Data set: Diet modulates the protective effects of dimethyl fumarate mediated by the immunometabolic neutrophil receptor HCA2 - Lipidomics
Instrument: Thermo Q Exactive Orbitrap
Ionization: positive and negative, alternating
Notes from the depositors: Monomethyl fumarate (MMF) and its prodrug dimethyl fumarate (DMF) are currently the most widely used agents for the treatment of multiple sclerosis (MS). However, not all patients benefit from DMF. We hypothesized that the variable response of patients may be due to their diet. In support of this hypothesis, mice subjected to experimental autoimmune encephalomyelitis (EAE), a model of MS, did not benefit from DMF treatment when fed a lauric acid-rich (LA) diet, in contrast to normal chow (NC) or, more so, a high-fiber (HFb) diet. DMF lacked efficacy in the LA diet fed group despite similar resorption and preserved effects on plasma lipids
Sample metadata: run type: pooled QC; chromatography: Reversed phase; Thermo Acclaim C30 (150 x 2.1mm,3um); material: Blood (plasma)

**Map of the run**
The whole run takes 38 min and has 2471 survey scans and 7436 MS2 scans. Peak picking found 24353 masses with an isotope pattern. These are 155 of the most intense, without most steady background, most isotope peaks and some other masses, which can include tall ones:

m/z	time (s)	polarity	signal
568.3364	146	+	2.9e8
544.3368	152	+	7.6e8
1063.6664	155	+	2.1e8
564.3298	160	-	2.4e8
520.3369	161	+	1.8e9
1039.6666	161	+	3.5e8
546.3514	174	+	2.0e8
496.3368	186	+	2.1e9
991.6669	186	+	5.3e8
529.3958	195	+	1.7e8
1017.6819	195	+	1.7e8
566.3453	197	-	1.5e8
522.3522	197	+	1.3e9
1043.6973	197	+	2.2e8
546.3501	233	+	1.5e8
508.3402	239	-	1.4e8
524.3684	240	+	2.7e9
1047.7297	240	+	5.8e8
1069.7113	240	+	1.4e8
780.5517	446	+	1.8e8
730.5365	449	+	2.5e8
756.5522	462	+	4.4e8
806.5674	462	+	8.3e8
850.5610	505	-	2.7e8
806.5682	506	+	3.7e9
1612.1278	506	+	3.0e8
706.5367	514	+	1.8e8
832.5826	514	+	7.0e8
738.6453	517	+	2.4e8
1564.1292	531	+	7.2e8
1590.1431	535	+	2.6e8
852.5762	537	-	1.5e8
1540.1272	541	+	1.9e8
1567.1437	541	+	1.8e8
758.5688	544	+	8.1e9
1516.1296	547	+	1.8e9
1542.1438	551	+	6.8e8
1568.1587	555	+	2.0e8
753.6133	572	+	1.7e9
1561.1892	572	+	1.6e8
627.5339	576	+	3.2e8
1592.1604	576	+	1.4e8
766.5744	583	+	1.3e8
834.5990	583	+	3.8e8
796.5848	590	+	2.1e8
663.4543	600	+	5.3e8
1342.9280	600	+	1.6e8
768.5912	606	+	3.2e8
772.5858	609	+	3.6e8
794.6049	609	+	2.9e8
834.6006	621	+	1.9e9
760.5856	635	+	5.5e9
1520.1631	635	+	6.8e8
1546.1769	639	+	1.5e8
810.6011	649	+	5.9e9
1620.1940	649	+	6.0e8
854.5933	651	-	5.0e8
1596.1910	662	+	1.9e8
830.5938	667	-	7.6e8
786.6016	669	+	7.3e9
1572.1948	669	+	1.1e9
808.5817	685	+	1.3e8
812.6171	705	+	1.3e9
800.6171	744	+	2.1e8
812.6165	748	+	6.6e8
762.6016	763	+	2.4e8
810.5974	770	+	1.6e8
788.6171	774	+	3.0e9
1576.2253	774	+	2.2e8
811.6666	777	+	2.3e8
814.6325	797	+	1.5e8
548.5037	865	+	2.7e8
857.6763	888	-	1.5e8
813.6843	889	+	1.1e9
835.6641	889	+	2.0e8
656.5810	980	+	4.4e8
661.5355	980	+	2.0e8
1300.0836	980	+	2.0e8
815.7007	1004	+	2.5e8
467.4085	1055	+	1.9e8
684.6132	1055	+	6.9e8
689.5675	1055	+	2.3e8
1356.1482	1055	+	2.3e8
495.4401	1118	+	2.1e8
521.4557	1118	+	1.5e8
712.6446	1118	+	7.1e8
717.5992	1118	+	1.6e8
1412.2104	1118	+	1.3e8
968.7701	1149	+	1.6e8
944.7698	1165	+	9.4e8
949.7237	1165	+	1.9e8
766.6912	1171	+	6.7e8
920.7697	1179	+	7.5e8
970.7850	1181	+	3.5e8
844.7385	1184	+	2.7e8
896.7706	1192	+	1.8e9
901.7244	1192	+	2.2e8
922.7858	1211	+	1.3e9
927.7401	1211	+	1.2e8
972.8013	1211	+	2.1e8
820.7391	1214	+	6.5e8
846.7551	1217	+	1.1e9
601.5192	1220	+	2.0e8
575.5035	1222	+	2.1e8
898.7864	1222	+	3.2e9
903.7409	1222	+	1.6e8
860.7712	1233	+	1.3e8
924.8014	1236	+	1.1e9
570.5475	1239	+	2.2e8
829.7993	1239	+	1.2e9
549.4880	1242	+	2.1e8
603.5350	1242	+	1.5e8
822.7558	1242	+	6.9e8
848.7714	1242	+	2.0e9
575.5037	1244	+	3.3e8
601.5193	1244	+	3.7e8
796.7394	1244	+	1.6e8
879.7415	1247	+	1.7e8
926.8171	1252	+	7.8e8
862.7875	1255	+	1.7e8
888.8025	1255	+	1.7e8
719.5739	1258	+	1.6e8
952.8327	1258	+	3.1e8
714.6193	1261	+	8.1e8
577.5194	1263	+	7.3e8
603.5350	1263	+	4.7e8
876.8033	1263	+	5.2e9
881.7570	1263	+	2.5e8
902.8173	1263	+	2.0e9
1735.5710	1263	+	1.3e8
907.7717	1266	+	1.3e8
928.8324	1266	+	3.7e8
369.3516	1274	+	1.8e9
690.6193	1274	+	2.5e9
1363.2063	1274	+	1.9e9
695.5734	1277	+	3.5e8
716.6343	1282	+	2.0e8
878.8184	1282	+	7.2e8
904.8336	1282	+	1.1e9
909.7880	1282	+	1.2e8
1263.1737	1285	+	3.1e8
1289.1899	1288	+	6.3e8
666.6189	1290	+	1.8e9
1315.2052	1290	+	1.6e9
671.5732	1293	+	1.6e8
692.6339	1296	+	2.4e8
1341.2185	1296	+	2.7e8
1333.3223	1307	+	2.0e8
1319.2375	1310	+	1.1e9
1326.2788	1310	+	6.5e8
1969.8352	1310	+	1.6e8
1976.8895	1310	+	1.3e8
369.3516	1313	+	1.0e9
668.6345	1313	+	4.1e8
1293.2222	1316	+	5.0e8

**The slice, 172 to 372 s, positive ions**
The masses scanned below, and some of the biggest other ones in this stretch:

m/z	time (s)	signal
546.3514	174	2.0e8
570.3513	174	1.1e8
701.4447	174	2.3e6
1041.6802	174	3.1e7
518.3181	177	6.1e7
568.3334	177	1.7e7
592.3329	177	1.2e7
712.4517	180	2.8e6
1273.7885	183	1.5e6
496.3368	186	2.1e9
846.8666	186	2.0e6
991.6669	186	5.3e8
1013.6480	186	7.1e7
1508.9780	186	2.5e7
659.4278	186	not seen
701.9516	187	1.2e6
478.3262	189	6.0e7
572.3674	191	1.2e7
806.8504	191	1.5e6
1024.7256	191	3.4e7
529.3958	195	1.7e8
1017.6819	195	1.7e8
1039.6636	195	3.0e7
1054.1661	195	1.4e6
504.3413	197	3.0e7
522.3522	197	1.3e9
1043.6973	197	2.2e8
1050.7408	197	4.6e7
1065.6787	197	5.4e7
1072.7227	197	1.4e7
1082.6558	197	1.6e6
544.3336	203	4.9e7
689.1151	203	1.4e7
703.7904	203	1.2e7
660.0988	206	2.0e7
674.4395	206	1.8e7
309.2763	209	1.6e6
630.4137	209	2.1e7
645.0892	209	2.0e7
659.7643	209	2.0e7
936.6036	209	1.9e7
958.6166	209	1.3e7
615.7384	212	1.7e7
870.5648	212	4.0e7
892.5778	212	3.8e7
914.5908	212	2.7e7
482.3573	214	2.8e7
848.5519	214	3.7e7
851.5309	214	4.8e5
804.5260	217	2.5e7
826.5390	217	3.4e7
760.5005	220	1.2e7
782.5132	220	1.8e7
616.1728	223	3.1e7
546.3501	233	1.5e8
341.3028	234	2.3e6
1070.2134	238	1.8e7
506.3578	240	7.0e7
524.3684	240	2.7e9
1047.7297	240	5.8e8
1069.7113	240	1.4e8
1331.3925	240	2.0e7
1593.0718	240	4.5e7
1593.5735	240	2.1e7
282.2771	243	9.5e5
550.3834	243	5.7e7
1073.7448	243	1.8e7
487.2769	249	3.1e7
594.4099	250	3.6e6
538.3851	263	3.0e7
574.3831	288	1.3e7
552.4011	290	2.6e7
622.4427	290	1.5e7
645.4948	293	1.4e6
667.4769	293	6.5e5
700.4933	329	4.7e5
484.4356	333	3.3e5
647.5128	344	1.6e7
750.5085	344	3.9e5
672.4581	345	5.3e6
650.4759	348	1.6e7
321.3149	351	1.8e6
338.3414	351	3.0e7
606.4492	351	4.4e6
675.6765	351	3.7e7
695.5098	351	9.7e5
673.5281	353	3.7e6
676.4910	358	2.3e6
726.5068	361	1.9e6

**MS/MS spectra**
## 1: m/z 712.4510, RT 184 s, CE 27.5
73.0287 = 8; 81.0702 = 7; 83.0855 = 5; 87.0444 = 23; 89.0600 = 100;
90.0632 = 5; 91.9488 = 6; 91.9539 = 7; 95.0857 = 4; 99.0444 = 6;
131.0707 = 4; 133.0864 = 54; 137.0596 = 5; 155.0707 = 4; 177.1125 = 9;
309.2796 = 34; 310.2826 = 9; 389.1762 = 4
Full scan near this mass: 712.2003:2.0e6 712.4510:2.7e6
Small ions: 89.0600 C4H9O2+, 87.0444 C4H7O2+, 81.0702 C6H9+, 73.0287 C3H5O2+. Formula: undetermined. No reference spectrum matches.

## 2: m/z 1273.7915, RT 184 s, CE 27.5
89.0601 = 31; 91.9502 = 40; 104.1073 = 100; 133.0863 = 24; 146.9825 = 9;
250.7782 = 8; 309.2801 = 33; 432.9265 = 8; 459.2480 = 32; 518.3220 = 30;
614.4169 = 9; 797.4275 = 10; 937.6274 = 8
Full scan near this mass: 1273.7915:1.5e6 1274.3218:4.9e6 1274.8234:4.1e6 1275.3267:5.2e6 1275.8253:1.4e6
Small ions: 104.1073 C5H14NO+, 89.0601 C4H9O2+. Formula: undetermined. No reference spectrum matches.

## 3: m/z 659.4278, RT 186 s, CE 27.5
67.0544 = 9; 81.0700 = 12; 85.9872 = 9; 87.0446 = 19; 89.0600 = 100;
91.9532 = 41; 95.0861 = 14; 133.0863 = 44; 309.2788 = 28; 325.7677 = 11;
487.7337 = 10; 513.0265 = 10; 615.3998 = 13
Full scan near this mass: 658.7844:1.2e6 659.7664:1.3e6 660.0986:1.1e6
Small ions: 95.0861 C7H11+, 89.0600 C4H9O2+, 87.0446 C4H7O2+, 81.0700 C6H9+, 67.0544 C5H7+. Formula: undetermined. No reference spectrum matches.

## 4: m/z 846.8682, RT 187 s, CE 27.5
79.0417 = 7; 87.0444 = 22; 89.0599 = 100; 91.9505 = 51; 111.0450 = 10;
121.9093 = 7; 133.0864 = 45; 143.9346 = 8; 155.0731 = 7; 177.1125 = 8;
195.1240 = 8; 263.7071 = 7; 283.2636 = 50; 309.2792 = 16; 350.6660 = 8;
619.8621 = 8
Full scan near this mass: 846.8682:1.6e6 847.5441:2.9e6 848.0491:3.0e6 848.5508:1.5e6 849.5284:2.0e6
Small ions: 111.0450 C6H7O2+, 89.0599 C4H9O2+, 87.0444 C4H7O2+. Formula: undetermined. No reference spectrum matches.

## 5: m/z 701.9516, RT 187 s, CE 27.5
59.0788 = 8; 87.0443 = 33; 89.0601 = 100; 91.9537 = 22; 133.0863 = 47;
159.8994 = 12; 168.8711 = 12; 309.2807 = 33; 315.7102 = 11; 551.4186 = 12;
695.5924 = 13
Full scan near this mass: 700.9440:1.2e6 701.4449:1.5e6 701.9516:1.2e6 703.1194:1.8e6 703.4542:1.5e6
Small ions: 89.0601 C4H9O2+, 87.0443 C4H7O2+. Formula: undetermined. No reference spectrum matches.

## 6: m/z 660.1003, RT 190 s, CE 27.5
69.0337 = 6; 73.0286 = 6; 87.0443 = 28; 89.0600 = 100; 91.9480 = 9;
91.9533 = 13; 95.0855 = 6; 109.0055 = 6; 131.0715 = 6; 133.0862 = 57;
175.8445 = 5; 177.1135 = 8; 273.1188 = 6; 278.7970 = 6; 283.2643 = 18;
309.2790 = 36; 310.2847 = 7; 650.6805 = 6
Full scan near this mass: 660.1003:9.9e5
Small ions: 131.0715 C6H11O3+, 95.0855 C7H11+, 89.0600 C4H9O2+, 87.0443 C4H7O2+, 73.0286 C3H5O2+. Formula: undetermined. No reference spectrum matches.

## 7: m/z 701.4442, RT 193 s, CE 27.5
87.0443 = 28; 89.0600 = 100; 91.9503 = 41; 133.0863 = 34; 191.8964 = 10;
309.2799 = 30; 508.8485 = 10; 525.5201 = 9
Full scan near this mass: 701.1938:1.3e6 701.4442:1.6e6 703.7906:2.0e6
Small ions: 89.0600 C4H9O2+, 87.0443 C4H7O2+. Formula: undetermined. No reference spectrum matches.

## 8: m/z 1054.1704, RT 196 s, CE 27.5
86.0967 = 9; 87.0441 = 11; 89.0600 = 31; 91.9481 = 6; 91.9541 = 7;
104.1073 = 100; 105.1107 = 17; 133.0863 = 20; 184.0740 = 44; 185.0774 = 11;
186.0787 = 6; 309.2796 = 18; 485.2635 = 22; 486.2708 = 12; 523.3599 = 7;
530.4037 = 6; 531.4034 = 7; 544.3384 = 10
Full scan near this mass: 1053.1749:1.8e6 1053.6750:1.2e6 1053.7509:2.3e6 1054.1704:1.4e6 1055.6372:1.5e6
Small ions: 104.1073 C5H14NO+, 89.0600 C4H9O2+, 87.0441 C4H7O2+, 86.0967 C5H12N+. Formula: undetermined. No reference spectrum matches. The spectrum may be mixed.

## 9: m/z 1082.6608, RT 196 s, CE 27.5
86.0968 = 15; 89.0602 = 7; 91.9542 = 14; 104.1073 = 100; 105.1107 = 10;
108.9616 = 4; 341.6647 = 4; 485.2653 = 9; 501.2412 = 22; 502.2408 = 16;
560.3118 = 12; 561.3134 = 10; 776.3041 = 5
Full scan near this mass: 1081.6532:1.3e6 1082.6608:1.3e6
Small ions: 104.1073 C5H14NO+, 89.0602 C4H9O2+, 86.0968 C5H12N+. Formula: undetermined. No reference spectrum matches.

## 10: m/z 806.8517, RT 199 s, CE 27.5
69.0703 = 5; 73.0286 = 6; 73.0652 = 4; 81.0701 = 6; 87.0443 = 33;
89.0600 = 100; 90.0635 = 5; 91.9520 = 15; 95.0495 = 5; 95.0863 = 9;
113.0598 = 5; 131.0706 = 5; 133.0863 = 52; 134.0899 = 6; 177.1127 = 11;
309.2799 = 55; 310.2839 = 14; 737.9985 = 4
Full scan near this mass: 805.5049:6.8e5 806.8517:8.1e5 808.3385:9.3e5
Small ions: 95.0863 C7H11+, 89.0600 C4H9O2+, 87.0443 C4H7O2+, 81.0701 C6H9+, 73.0286 C3H5O2+. Formula: undetermined. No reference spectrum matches.

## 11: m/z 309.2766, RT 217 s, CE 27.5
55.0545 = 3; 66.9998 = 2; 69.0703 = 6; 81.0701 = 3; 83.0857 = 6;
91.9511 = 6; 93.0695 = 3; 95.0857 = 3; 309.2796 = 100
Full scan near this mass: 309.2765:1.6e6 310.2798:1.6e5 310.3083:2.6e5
Ion formula C20H37O2+; adduct and structure open.
Chance of each structure for C20H36O2 [M+H]+: 1-oxacyclohenicos-11-en-2-one, O=C1CCCCCCCCC=CCCCCCCCCCO1, p=0.12; not listed, p=0.88
Peak assignments: 309.2796 = C20H37O2+ (precursor); 95.0857 = C7H11+; 93.0695 = C7H9+; 83.0857 = C6H11+; 81.0701 = C6H9+; 69.0703 = C5H9+; 55.0545 = C4H7+

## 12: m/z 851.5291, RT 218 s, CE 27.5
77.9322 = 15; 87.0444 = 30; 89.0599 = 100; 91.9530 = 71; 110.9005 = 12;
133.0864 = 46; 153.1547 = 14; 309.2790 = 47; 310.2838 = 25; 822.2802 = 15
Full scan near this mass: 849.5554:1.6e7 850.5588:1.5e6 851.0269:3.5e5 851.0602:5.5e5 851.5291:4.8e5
Small ions: 89.0599 C4H9O2+, 87.0444 C4H7O2+. Formula: undetermined. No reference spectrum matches. The spectrum may be mixed.

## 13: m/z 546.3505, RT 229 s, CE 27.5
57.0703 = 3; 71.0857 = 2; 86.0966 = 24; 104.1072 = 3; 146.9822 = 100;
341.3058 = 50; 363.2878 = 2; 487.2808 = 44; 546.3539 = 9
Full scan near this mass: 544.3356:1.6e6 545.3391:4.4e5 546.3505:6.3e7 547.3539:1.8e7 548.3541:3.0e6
Ion formula C26H54NNaO7P+; adduct and structure open. Likely class: Glycerophospholipids.
Peak assignments: 546.3539 = C26H54NNaO7P+ (precursor); 487.2808 = C23H45NaO7P+ (C3H9N lost); 341.3058 = C21H41O3+; 146.9822 = C2H5NaO4P+; 86.0966 = C5H12N+

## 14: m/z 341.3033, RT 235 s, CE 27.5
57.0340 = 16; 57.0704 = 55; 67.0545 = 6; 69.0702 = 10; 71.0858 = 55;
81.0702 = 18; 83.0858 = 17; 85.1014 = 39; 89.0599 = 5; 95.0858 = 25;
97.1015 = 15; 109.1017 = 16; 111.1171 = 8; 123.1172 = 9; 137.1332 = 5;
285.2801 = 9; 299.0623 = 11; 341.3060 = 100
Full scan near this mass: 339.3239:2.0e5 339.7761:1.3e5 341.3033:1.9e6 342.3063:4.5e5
Ion formula C21H41O3+; adduct and structure open. Likely class: Glycerolipids.
Peak assignments: 341.3060 = C21H41O3+ (precursor); 285.2801 = C18H37O2+ (C3H4O lost); 137.1332 = C10H17+; 123.1172 = C9H15+; 111.1171 = C8H15+; 109.1017 = C8H13+; 97.1015 = C7H13+; 95.0858 = C7H11+; 85.1014 = C6H13+; 83.0858 = C6H11+; 81.0702 = C6H9+; 71.0858 = C5H11+; 69.0702 = C5H9+; 67.0545 = C5H7+; 57.0704 = C4H9+; 57.0340 = C3H5O+

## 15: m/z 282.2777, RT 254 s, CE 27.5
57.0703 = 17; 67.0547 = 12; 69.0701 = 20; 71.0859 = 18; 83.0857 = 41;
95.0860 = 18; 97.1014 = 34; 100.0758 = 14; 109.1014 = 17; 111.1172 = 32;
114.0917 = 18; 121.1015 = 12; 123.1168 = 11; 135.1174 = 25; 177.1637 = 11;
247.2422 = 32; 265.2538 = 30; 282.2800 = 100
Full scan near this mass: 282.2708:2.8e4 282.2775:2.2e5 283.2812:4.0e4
C18H35NO, [M+H]+: FA 18:1 amide or an isomer (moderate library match). (fatty acid amide).
Peak assignments: 282.2800 = C18H36NO+ (precursor); 265.2538 = C18H33O+ (NH3 lost); 247.2422 = C18H31+ (H2O + NH3 lost); 135.1174 = C10H15+; 123.1168 = C9H15+; 121.1015 = C9H13+; 114.0917 = C6H12NO+; 111.1172 = C8H15+; 109.1014 = C8H13+; 100.0758 = C5H10NO+; 97.1014 = C7H13+; 95.0860 = C7H11+; 83.0857 = C6H11+; 71.0859 = C5H11+; 69.0701 = C5H9+; 67.0547 = C5H7+; 57.0703 = C4H9+

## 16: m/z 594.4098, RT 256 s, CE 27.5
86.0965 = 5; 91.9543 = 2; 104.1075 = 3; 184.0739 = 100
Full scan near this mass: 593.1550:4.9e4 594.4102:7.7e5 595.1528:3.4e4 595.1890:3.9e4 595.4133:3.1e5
Likely formula C30H60NO8P ([M+H]+, ion C30H61NO8P+). Likely class: Glycerophospholipids.
Peak assignments: 184.0739 = C5H15NO4P+; 86.0965 = C5H12N+

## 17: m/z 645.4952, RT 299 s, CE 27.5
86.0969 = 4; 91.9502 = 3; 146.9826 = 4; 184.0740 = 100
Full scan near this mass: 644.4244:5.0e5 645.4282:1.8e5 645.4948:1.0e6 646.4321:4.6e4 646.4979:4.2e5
Likely the lipid SM 30:2;O2 (C35H69N2O6P, [M+H]+).
Peak assignments: 184.0740 = C5H15NO4P+

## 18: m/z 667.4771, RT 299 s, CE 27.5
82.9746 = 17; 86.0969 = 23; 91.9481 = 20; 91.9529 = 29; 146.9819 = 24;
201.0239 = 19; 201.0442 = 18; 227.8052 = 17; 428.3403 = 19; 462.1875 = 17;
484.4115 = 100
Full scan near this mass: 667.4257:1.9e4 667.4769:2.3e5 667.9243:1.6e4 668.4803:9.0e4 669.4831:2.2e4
Comes out with scan 17, and the two masses fit one molecule, C35H69N2O6P, as [M+H]+ there and [M+Na]+ here. Lipid SM 30:2;O2 (C35H69N2O6P, [M+Na]+); chains and positions are not fixed. This scan alone may not settle the call.
Peak assignments: 146.9819 = C2H5NaO4P+; 86.0969 = C5H12N+; 82.9746 = CNaO3+

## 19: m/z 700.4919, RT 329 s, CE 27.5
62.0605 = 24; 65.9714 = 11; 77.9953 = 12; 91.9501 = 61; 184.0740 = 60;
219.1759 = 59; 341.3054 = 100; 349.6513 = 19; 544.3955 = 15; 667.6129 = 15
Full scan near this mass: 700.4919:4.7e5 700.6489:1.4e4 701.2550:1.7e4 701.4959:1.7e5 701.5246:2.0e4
Level 3: PC 30:3 | C38H70NO8P | [M+H]+. Only the total of carbons and double bonds is known.
Peak assignments: 544.3955 = C26H59NO8P+; 341.3054 = C21H41O3+; 219.1759 = C15H23O+; 184.0740 = C5H15NO4P+; 62.0605 = C2H8NO+

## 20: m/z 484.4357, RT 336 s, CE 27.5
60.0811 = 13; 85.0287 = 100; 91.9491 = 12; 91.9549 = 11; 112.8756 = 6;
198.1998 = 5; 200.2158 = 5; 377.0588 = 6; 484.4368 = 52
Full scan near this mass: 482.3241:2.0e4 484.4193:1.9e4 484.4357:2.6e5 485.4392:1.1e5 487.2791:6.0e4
Ion formula C29H58NO4+; adduct and structure open. Likely class: Fatty Acyls.
Peak assignments: 484.4368 = C29H58NO4+ (precursor); 85.0287 = C4H5O2+; 60.0811 = C3H10N+

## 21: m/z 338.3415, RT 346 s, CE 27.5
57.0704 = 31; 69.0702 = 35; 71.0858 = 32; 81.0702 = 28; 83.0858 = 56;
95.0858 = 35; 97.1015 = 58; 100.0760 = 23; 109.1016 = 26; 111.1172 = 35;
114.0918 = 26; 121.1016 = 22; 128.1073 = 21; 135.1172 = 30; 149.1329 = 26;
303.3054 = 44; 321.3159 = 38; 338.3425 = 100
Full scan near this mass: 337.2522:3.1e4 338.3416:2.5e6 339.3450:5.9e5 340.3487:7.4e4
C22H43NO, seen as [M+H]+: FA 22:1 amide. The chain is known only by its carbons and double bonds.
Peak assignments: 338.3425 = C22H44NO+ (precursor); 321.3159 = C22H41O+ (NH3 lost); 303.3054 = C22H39+ (H2O + NH3 lost); 149.1329 = C11H17+; 135.1172 = C10H15+; 128.1073 = C7H14NO+; 121.1016 = C9H13+; 114.0918 = C6H12NO+; 111.1172 = C8H15+; 109.1016 = C8H13+; 100.0760 = C5H10NO+; 97.1015 = C7H13+; 95.0858 = C7H11+; 83.0858 = C6H11+; 81.0702 = C6H9+; 71.0858 = C5H11+; 69.0702 = C5H9+; 57.0704 = C4H9+

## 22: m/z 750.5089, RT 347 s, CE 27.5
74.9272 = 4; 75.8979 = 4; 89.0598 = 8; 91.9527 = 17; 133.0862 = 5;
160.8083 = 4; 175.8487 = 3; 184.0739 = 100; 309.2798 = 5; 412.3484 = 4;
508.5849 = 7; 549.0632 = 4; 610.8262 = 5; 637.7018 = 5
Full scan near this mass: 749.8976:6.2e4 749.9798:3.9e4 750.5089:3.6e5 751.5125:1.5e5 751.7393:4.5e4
Level 3: PC 34:6 | C42H72NO8P | [M+H]+.
Peak assignments: 309.2798 = C20H37O2+; 184.0739 = C5H15NO4P+

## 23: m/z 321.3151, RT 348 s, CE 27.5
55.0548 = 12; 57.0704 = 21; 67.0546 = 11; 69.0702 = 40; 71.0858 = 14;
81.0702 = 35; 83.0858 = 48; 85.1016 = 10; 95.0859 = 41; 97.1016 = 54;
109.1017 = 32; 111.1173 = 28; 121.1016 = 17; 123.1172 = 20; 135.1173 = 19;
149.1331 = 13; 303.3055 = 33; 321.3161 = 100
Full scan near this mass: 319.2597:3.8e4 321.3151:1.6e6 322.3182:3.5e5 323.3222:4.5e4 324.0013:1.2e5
Elutes with scan 21, and the two masses fit one molecule, C22H43NO, as [M+H]+ there and [M+H-NH3]+ here. So this ion is probably C22H41O+.
Peak assignments: 321.3161 = C22H41O+ (precursor); 303.3055 = C22H39+ (H2O lost); 149.1331 = C11H17+; 135.1173 = C10H15+; 123.1172 = C9H15+; 121.1016 = C9H13+; 111.1173 = C8H15+; 109.1017 = C8H13+; 97.1016 = C7H13+; 95.0859 = C7H11+; 85.1016 = C6H13+; 83.0858 = C6H11+; 81.0702 = C6H9+; 71.0858 = C5H11+; 69.0702 = C5H9+; 67.0546 = C5H7+; 57.0704 = C4H9+; 55.0548 = C4H7+

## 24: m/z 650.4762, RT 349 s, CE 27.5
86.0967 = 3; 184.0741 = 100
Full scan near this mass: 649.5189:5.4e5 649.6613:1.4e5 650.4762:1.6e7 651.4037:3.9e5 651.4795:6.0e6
Ion formula C34H69NO8P+; adduct and structure open. Likely class: Glycerophospholipids.
Peak assignments: 184.0741 = C5H15NO4P+

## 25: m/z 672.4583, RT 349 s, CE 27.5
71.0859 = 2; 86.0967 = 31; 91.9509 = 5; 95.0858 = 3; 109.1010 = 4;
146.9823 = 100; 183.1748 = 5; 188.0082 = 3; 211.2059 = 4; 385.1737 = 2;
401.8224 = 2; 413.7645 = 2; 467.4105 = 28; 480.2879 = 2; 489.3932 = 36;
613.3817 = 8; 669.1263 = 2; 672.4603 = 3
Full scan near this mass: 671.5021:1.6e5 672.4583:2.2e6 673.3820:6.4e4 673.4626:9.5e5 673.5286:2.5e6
Lipid PC 26:0 (C34H68NO8P, [M+Na]+); chains and positions are not fixed.
Peak assignments: 672.4603 = C34H68NNaO8P+ (precursor); 211.2059 = C14H27O+; 183.1748 = C12H23O+; 146.9823 = C2H5NaO4P+; 86.0967 = C5H12N+

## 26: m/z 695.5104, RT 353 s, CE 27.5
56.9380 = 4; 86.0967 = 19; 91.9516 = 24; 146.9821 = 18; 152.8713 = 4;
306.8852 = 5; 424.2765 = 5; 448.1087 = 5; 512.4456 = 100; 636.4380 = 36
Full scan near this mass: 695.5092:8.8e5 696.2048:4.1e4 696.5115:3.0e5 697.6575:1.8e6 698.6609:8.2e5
Likely formula C37H73N2O6P ([M+Na]+, ion C37H73N2NaO6P+). Likely class: Sphingolipids.
Peak assignments: 636.4380 = C34H64NNaO6P+ (C3H9N lost); 146.9821 = C2H5NaO4P+; 86.0967 = C5H12N+

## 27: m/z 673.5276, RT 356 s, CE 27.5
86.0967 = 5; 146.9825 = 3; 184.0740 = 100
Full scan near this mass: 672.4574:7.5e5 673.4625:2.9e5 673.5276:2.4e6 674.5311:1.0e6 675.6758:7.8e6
Appears at about the same time as scan 26, and together they fit one molecule, C37H73N2O6P, as [M+Na]+ there and [M+H]+ here. So this ion is probably C37H74N2O6P+.
Peak assignments: 184.0740 = C5H15NO4P+; 86.0967 = C5H12N+

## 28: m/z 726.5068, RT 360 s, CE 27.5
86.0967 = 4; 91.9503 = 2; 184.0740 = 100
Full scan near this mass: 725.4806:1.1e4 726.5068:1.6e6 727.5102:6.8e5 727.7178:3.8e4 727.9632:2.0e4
[M+H]+ of PC 32:4, C40H72NO8P (rule-based lipid annotation). Only the total of carbons and double bonds is known.
Peak assignments: 184.0740 = C5H15NO4P+

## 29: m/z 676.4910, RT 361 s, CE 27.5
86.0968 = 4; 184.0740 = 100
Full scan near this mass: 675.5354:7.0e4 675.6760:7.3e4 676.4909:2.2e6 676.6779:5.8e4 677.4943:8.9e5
Level 3: PC 28:1 | C36H70NO8P | [M+H]+.
Peak assignments: 184.0740 = C5H15NO4P+

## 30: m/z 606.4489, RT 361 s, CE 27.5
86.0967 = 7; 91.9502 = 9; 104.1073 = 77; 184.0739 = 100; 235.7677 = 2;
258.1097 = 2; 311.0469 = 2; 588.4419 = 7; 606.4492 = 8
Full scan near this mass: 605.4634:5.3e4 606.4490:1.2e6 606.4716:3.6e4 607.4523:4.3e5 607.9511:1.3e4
[M+H]+ of LPC 24:1, C32H64NO7P (rule-based lipid annotation).
Peak assignments: 606.4492 = C32H65NO7P+ (precursor); 588.4419 = C32H63NO6P+ (H2O lost); 184.0739 = C5H15NO4P+; 104.1073 = C5H14NO+; 86.0967 = C5H12N+

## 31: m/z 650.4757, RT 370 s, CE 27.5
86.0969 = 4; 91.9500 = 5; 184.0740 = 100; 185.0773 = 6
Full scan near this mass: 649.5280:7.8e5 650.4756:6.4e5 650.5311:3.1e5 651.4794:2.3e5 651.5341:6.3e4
This mass peaks at the same time as that of scan 25, and the two masses fit one molecule, C34H68NO8P, as [M+Na]+ there and [M+H]+ here. PC 26:0, C34H68NO8P, [M+H]+; phosphatidylcholine by its class-specific fragments.
Peak assignments: 184.0740 = C5H15NO4P+

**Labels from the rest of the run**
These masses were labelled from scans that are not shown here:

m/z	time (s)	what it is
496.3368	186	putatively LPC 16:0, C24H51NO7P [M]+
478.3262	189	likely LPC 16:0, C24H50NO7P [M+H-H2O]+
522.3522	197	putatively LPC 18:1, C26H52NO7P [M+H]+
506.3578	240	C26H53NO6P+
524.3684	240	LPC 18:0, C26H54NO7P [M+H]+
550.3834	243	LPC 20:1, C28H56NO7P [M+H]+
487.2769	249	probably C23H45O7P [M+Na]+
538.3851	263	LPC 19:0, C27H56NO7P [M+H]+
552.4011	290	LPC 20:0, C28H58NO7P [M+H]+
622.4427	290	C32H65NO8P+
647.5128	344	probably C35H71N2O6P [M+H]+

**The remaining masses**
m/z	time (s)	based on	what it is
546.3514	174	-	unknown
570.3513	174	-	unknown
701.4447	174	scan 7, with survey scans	probably an isotope peak of 700.9431
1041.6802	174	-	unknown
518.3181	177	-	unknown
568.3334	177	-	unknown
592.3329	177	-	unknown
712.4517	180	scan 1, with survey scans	probably an isotope peak of 711.9498
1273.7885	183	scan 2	unknown
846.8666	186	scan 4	unknown
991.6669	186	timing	probably [2M+H]+ of the molecule that gives 478.3262 (likely LPC 16:0)
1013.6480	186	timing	probably [2M+Na]+ of the molecule that gives 478.3262 (likely LPC 16:0)
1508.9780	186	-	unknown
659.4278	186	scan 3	unknown
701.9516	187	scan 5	unknown
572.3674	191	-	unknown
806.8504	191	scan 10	unknown
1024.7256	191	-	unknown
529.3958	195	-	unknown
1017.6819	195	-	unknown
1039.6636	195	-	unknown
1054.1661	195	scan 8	unknown
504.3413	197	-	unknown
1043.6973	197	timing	probably [2M+H]+ of the molecule that gives 522.3522 (putatively LPC 18:1)
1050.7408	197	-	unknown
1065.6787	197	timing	probably [2M+Na]+ of the molecule that gives 522.3522 (putatively LPC 18:1)
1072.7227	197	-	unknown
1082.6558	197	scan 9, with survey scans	probably an isotope peak of 1081.6503
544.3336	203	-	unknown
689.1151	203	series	probably an ethoxylated polymer, in a series 44.026 Da apart in neutral mass
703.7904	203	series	probably an ethoxylated polymer, in a series 44.026 Da apart in neutral mass
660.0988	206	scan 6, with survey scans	probably an isotope peak of 659.7643
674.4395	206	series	probably an ethoxylated polymer, in a series 44.026 Da apart in neutral mass
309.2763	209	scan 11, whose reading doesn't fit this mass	unknown
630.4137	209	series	probably an ethoxylated polymer, in a series 44.026 Da apart in neutral mass
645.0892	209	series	probably an ethoxylated polymer, in a series 44.026 Da apart in neutral mass
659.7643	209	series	probably an ethoxylated polymer, in a series 44.026 Da apart in neutral mass
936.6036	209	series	probably an ethoxylated polymer, in a series 44.026 Da apart in neutral mass
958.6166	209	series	probably an ethoxylated polymer, in a series 44.026 Da apart in neutral mass
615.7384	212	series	probably an ethoxylated polymer, in a series 44.026 Da apart in neutral mass
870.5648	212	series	probably an ethoxylated polymer, in a series 44.026 Da apart in neutral mass
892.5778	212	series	probably an ethoxylated polymer, in a series 44.026 Da apart in neutral mass
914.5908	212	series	probably an ethoxylated polymer, in a series 44.026 Da apart in neutral mass
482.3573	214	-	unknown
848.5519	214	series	probably an ethoxylated polymer, in a series 44.026 Da apart in neutral mass
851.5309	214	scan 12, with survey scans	probably an isotope peak of 851.0271
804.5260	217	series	probably an ethoxylated polymer, in a series 44.026 Da apart in neutral mass
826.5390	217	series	probably an ethoxylated polymer, in a series 44.026 Da apart in neutral mass
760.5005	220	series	probably an ethoxylated polymer, in a series 44.026 Da apart in neutral mass
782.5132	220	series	probably an ethoxylated polymer, in a series 44.026 Da apart in neutral mass
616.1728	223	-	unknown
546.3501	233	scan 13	C26H54NNaO7P+
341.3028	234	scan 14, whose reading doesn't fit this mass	unknown
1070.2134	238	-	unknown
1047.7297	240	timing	probably [2M+H]+ of the molecule that gives 524.3684 (LPC 18:0)
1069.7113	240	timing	probably [2M+Na]+ of the molecule that gives 524.3684 (LPC 18:0)
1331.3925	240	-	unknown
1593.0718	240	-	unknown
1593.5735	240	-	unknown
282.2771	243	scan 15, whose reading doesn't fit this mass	unknown
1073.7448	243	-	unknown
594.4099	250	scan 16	probably C30H60NO8P [M+H]+
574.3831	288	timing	probably [M+Na]+ of the molecule that gives 552.4011 (LPC 20:0)
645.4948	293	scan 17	likely SM 30:2;O2, C35H69N2O6P [M+H]+
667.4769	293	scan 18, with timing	probably [M+Na]+ of the molecule that gives 645.4948 (likely SM 30:2;O2)
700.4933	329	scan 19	PC 30:3, C38H70NO8P [M+H]+
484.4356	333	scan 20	C29H58NO4+
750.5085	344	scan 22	PC 34:6, C42H72NO8P [M+H]+
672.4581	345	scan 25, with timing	probably [M+Na]+ of the molecule that gives 650.4759 (PC 26:0)
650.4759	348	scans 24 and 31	PC 26:0, C34H68NO8P [M+H]+
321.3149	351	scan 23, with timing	probably [M+H-NH3]+ of the molecule that gives 338.3414 (putatively FA 22:1 amide), usually a lab contaminant
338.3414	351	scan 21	putatively FA 22:1 amide, C22H43NO [M+H]+, usually a lab contaminant
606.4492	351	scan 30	LPC 24:1, C32H64NO7P [M+H]+
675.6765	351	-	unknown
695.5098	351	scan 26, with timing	probably [M+Na]+ of the molecule that gives 673.5281 (C37H73N2O6P)
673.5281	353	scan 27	probably C37H73N2O6P [M+H]+
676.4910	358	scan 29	PC 28:1, C36H70NO8P [M+H]+
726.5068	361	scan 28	PC 32:4, C40H72NO8P [M+H]+

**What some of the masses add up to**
- At 189 s, 3 masses probably come from one molecule, likely LPC 16:0 (C24H50NO7P): 478.3262 [M+H-H2O]+, 991.6669 [2M+H]+ and 1013.6480 [2M+Na]+.
- At 197 s, 3 masses probably come from one molecule, putatively LPC 18:1 (C26H52NO7P): 522.3522 [M+H]+, 1043.6973 [2M+H]+ and 1065.6787 [2M+Na]+.
- At 240 s, 3 masses probably come from one molecule, LPC 18:0 (C26H54NO7P): 524.3684 [M+H]+, 1047.7297 [2M+H]+ and 1069.7113 [2M+Na]+.
- At 290 s, 2 masses probably come from one molecule, LPC 20:0 (C28H58NO7P): 552.4011 [M+H]+ and 574.3831 [M+Na]+.
- At 293 s, 2 masses probably come from one molecule, likely SM 30:2;O2 (C35H69N2O6P): 645.4948 [M+H]+ and 667.4769 [M+Na]+.
- At 348 s, 2 masses probably come from one molecule, PC 26:0 (C34H68NO8P): 650.4759 [M+H]+ and 672.4581 [M+Na]+.
- At 351 s, 2 masses probably come from one molecule, putatively FA 22:1 amide (C22H43NO), usually a lab contaminant: 338.3414 [M+H]+ and 321.3149 [M+H-NH3]+.
- At 353 s, 2 masses probably come from one molecule, C37H73N2O6P: 673.5281 [M+H]+ and 695.5098 [M+Na]+.